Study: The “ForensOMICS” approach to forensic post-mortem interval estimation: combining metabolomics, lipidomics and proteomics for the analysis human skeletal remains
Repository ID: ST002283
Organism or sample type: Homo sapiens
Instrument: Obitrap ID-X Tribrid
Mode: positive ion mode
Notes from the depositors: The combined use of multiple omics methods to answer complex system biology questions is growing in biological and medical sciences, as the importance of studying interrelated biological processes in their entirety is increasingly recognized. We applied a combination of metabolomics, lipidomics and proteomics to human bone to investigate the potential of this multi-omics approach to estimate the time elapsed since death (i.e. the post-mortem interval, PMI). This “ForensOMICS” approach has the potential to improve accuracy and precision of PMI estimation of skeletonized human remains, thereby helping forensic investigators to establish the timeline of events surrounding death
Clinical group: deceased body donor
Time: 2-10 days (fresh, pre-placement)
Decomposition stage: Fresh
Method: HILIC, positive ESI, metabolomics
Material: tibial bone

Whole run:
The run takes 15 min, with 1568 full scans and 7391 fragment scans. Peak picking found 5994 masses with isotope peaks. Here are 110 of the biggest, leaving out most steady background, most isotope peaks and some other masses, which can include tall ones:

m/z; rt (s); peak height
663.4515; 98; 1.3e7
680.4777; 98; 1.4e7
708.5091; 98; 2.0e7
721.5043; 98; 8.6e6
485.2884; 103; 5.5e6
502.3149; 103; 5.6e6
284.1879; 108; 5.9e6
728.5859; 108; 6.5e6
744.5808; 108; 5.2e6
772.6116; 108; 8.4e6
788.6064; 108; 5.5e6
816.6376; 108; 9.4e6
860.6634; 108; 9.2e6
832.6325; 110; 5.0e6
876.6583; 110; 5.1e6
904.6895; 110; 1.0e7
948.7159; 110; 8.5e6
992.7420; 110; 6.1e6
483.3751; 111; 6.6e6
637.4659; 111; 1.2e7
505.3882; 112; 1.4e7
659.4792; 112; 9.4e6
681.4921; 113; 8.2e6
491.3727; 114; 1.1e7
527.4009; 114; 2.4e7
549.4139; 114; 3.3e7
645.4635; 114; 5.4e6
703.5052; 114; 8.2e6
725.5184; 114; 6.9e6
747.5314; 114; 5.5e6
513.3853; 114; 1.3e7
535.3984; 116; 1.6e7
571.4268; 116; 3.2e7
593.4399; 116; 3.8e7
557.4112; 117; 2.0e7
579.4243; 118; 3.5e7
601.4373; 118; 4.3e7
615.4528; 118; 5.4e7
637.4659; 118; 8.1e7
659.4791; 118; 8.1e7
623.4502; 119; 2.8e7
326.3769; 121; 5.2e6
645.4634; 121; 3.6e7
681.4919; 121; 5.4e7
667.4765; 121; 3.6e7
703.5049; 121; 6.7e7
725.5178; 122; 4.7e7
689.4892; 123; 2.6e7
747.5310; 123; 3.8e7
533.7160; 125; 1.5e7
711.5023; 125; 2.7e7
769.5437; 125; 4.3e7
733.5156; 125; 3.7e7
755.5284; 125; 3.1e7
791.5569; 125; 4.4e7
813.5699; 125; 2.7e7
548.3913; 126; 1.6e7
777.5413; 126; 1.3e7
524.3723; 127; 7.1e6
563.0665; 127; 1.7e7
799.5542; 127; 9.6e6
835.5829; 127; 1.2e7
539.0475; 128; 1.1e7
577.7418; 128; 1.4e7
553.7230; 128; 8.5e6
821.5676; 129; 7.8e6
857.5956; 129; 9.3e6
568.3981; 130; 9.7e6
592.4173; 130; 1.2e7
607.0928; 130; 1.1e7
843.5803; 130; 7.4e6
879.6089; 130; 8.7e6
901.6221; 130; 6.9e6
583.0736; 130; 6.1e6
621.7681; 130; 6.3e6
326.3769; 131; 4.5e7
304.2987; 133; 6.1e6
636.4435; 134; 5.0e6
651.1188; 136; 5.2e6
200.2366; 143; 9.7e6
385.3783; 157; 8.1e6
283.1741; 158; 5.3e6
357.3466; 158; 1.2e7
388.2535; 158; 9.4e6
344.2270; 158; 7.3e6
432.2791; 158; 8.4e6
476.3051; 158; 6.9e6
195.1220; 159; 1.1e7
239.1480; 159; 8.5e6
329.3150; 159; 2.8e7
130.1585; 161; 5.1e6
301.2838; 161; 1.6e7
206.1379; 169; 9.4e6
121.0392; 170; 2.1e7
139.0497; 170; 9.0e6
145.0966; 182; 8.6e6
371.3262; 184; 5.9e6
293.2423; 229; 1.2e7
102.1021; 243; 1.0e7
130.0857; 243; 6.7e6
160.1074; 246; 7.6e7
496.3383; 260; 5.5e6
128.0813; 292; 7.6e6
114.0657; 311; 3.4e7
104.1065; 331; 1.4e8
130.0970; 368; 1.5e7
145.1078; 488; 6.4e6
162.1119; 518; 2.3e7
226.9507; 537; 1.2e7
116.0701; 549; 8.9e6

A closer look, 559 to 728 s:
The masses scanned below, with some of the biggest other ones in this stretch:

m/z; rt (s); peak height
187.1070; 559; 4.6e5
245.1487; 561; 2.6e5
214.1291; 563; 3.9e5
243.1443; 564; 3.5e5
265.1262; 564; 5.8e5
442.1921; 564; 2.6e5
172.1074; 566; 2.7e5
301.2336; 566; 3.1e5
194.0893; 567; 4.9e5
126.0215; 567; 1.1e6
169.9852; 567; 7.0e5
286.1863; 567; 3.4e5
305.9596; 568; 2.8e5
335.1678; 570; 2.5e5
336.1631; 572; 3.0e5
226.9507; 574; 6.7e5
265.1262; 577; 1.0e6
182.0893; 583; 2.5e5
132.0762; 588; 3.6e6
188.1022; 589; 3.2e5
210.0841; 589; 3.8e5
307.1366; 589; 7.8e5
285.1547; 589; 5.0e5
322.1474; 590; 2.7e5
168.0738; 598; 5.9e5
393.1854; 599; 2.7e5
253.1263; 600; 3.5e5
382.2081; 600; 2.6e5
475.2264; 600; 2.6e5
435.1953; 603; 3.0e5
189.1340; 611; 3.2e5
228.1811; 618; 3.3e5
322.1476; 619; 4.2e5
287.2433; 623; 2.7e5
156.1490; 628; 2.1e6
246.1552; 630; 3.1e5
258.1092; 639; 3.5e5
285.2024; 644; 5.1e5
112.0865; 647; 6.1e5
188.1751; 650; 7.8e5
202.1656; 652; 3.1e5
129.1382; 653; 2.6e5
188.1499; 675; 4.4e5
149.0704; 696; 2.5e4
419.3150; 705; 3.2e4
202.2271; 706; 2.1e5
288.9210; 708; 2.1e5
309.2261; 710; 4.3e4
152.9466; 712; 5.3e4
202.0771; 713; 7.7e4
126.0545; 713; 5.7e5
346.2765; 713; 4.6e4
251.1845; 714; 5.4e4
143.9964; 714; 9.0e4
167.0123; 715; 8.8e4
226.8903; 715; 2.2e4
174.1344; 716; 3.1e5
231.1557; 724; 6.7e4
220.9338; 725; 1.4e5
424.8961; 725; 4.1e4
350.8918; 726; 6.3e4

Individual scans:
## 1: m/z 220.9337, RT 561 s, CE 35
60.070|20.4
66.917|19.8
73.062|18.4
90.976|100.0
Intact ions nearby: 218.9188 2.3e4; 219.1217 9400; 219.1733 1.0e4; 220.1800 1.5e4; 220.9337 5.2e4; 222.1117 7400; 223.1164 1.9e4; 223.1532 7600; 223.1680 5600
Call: Likely inorganic or metal-containing ion.

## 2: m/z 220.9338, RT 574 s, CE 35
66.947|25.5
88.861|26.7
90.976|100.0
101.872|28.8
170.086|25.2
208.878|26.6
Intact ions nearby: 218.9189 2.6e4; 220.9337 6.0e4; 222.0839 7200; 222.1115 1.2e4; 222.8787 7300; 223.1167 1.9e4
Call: Likely inorganic or metal-containing ion.

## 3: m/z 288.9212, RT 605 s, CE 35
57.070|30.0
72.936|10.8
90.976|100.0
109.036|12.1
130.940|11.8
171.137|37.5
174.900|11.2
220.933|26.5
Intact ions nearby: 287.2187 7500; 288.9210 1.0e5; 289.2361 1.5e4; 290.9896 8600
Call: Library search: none. No confident formula.

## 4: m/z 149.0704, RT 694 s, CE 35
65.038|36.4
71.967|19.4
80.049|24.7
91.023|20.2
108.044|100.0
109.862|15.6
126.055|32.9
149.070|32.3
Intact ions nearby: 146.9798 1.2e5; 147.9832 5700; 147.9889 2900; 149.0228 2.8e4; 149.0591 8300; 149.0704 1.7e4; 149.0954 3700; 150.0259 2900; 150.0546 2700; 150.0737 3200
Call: Ion formula C8H9N2O+; adduct and structure open.
Peak assignments: m/z 149.070 precursor; m/z 108.044 C6H6NO+; m/z 80.049 C5H6N+; m/z 65.038 C5H5+

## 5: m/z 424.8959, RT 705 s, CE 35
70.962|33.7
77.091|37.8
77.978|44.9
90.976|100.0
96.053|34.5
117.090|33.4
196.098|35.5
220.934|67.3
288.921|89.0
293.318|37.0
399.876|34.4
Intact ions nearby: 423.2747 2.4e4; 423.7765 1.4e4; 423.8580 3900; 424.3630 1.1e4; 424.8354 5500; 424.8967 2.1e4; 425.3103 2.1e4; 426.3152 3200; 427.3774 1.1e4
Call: Likely inorganic or metal-containing ion. The spectrum may be mixed.

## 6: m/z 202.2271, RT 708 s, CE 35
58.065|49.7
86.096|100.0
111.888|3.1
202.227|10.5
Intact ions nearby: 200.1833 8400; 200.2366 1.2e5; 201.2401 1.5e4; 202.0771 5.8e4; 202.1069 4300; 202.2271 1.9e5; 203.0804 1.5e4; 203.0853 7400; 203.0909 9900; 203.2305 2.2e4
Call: Ion formula C11H28N3+; adduct and structure open.
Peak assignments: m/z 202.227 precursor; m/z 86.096 C5H12N+; m/z 58.065 C3H8N+
Possible structures for C11H27N3 [M+H]+ (probability): 2,6,10-Trimethyl-2,6,10-triazaundecane, CN(C)CCCN(C)CCCN(C)C 0.46; N-ethyl-n-[3-(propylamino)propyl]propane-1,3-diamine, CCCNCCCNCCCNCC 0.03; other 0.51

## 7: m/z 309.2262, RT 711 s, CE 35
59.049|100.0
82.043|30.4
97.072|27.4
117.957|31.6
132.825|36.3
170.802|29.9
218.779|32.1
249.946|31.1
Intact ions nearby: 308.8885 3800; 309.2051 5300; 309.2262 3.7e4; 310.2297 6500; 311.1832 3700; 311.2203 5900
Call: Tentative composition C15H33O6+. A better scan would help confirm this. Some main peaks are unassigned, so the spectrum may be mixed.

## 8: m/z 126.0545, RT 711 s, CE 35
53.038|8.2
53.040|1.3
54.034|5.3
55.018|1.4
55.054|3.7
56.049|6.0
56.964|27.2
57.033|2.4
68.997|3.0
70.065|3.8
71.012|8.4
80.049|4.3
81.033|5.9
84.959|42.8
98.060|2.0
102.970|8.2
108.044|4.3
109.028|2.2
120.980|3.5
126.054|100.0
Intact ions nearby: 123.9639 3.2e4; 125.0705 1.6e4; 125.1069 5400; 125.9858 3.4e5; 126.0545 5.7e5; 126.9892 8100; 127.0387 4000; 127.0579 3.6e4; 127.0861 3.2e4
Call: C6H8NO2+; most likely C6H7NO2 as [M+H]+. No structure assigned.

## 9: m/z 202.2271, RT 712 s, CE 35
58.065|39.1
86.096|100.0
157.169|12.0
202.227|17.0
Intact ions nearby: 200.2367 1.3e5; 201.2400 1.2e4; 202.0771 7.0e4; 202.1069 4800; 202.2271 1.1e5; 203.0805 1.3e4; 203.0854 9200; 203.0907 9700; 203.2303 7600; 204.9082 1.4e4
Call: [M+H]+ of C11H27N3; best candidate, uncertain: 2,6,10-Trimethyl-2,6,10-triazaundecane, CN(C)CCCN(C)CCCN(C)C. Likely class: Organonitrogen compounds.
Peak assignments: m/z 202.227 precursor; m/z 157.169 C9H21N2+; m/z 86.096 C5H12N+; m/z 58.065 C3H8N+
Possible structures for C11H27N3 [M+H]+ (probability): 2,6,10-Trimethyl-2,6,10-triazaundecane, CN(C)CCCN(C)CCCN(C)C 0.63; other 0.37

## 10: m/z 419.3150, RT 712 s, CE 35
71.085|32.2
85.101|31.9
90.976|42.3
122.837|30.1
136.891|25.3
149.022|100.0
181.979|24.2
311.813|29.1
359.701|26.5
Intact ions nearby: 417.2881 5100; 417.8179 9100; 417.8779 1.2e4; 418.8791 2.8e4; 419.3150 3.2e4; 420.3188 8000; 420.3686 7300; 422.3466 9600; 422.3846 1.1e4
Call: Tentative composition C26H43O4+. Some main peaks are unassigned, so the spectrum may be mixed.

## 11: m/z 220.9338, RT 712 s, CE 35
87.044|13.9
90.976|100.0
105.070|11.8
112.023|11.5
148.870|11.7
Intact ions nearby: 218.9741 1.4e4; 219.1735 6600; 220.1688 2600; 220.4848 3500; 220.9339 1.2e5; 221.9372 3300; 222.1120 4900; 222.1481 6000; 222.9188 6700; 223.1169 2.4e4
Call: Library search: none. No confident formula.

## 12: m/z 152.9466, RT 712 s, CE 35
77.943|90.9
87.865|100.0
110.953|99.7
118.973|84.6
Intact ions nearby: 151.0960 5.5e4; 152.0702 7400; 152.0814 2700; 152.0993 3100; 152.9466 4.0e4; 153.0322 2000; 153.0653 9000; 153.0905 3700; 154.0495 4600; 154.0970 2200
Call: Likely inorganic or metal-containing ion.

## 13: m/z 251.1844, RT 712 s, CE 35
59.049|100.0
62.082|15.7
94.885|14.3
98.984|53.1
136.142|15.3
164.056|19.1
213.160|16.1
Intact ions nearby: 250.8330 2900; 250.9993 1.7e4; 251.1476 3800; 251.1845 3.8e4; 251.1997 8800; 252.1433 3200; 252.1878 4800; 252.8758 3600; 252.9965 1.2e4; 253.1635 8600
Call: Ion formula C12H27O5+; adduct and structure open. A better scan would help confirm this. Some main peaks are unassigned, so the spectrum may be mixed.

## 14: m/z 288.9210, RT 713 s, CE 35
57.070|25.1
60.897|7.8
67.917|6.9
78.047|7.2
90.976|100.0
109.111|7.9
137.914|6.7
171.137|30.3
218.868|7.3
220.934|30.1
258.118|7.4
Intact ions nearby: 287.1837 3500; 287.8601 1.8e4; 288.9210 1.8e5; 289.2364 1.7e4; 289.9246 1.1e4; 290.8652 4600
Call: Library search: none. No confident formula.

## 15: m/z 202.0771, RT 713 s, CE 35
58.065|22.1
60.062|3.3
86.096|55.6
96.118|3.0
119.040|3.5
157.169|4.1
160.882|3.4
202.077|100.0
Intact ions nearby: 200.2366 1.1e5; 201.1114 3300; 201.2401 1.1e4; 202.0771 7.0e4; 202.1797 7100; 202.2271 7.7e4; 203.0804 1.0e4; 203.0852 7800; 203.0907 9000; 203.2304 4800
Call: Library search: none. No confident formula. The spectrum may be mixed.

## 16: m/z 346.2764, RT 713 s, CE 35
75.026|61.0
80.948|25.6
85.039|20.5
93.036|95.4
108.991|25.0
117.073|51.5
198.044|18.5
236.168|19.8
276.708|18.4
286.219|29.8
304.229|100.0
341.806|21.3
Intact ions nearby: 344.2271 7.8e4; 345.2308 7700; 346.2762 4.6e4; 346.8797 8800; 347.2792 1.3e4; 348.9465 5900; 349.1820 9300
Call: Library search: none. Candidate ion formulas, none certain: C19H40NO2S+ 0.14. Losses from the precursor: C3H6 to 304.229.

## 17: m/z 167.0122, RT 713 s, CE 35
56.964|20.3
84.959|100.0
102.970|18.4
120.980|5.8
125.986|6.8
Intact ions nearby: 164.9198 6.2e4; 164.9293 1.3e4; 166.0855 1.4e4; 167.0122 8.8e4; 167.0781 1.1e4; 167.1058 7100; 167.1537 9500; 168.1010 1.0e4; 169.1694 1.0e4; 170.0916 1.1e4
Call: Likely inorganic or metal-containing ion.

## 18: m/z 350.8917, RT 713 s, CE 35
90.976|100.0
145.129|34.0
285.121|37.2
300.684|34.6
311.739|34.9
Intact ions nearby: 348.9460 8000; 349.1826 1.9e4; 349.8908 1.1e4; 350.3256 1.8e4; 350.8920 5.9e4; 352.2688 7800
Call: Likely inorganic or metal-containing ion.

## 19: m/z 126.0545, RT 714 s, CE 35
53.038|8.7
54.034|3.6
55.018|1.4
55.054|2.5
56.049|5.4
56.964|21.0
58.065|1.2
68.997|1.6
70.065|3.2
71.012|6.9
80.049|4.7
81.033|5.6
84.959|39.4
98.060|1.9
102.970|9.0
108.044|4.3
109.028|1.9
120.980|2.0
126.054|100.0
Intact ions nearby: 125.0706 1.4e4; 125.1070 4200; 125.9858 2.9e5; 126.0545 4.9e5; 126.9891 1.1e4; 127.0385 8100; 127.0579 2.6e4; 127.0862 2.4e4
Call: C6H8NO2+; most likely C6H7NO2 as [M+H]+. No structure assigned.

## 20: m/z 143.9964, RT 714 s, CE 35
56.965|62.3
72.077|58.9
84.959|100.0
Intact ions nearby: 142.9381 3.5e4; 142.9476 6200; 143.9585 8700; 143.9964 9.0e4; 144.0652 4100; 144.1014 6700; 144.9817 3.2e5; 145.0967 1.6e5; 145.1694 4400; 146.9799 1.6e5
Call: Likely inorganic or metal-containing ion. A better scan would help confirm this.

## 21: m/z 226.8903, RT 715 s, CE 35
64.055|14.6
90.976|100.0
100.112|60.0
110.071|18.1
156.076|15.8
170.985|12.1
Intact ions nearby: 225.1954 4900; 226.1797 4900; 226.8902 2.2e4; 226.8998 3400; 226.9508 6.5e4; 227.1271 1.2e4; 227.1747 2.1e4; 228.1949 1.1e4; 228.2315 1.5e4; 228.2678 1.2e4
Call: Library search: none. No confident formula. The spectrum may be mixed.

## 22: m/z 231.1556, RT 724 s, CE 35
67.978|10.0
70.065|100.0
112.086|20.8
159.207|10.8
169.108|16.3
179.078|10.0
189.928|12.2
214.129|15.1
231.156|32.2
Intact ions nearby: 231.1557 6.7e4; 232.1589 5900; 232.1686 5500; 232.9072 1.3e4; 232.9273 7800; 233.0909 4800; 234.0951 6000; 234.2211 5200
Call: Tentative composition C8H19N6O2+.
Peak assignments: m/z 231.156 precursor; m/z 214.129 C8H16N5O2+; m/z 169.108 C7H13N4O+; m/z 112.086 C5H10N3+; m/z 70.065 C4H8N+

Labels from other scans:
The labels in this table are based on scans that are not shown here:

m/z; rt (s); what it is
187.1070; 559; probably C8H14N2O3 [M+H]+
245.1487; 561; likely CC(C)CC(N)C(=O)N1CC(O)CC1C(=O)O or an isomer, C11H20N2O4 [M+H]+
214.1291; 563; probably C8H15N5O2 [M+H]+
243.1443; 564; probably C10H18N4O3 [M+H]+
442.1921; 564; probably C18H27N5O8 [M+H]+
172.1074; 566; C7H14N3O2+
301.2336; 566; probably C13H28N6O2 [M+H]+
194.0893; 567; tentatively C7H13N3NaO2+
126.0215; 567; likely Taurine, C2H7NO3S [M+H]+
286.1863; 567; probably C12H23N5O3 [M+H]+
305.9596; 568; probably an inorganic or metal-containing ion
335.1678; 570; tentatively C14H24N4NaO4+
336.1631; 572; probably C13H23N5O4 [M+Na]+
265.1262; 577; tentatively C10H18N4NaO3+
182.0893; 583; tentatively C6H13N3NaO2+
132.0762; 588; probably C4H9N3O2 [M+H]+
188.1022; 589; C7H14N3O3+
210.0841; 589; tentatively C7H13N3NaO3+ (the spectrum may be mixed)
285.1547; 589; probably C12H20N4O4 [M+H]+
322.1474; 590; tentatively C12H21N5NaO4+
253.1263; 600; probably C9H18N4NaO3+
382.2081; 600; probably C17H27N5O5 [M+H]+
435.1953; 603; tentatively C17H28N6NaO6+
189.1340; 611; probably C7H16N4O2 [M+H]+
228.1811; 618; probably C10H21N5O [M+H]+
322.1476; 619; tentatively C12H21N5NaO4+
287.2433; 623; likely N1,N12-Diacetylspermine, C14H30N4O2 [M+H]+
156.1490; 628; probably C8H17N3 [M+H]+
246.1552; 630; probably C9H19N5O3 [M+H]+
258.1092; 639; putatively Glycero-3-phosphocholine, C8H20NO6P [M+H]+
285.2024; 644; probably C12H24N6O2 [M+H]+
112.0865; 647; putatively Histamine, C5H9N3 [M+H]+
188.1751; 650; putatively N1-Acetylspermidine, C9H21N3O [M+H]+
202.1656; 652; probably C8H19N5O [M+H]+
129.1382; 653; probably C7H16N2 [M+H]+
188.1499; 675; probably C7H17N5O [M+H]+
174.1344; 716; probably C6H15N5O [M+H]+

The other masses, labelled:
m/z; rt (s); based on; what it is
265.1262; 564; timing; probably [M+Na]+ of the molecule that gives 243.1443 (C10H18N4O3)
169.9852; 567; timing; probably [M+2Na-H]+ of the molecule that gives 126.0215 (likely Taurine)
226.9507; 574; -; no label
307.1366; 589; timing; probably [M+Na]+ of the molecule that gives 285.1547 (C12H20N4O4)
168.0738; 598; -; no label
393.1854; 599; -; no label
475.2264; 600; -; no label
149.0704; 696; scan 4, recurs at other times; C8H9N2O+ (perhaps background, or a peak's tail)
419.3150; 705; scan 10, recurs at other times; tentatively C26H43O4+ (the spectrum may be mixed) (perhaps background, or a peak's tail)
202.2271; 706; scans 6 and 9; tentatively 2,6,10-Trimethyl-2,6,10-triazaundecane, C11H27N3 [M+H]+, usually a lab contaminant
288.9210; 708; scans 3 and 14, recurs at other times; no label (perhaps background, or a peak's tail)
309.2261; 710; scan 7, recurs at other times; tentatively C15H33O6+ (the spectrum may be mixed) (perhaps background, or a peak's tail)
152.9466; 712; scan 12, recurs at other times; probably an inorganic or metal-containing ion (perhaps background, or a peak's tail)
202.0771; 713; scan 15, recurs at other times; no label (perhaps background, or a peak's tail)
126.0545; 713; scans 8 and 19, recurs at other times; probably C6H7NO2 [M+H]+ (perhaps background, or a peak's tail)
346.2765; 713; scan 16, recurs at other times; no label (perhaps background, or a peak's tail)
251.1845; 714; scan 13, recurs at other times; probably C12H27O5+ (the spectrum may be mixed) (perhaps background, or a peak's tail)
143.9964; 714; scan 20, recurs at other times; probably an inorganic or metal-containing ion (perhaps background, or a peak's tail)
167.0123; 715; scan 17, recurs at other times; probably an inorganic or metal-containing ion (perhaps background, or a peak's tail)
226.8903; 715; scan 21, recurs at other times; no label (perhaps background, or a peak's tail)
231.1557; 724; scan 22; tentatively C8H19N6O2+
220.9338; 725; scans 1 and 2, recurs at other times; probably an inorganic or metal-containing ion (perhaps background, or a peak's tail)
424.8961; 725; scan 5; probably an inorganic or metal-containing ion
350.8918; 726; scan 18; probably an inorganic or metal-containing ion

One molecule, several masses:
- At 564 s, 2 masses probably come from one molecule, C10H18N4O3: 243.1443 [M+H]+ and 265.1262 [M+Na]+.
- At 567 s, 2 masses probably come from one molecule, likely Taurine (C2H7NO3S): 126.0215 [M+H]+ and 169.9852 [M+2Na-H]+.
- At 589 s, 2 masses probably come from one molecule, C12H20N4O4: 285.1547 [M+H]+ and 307.1366 [M+Na]+.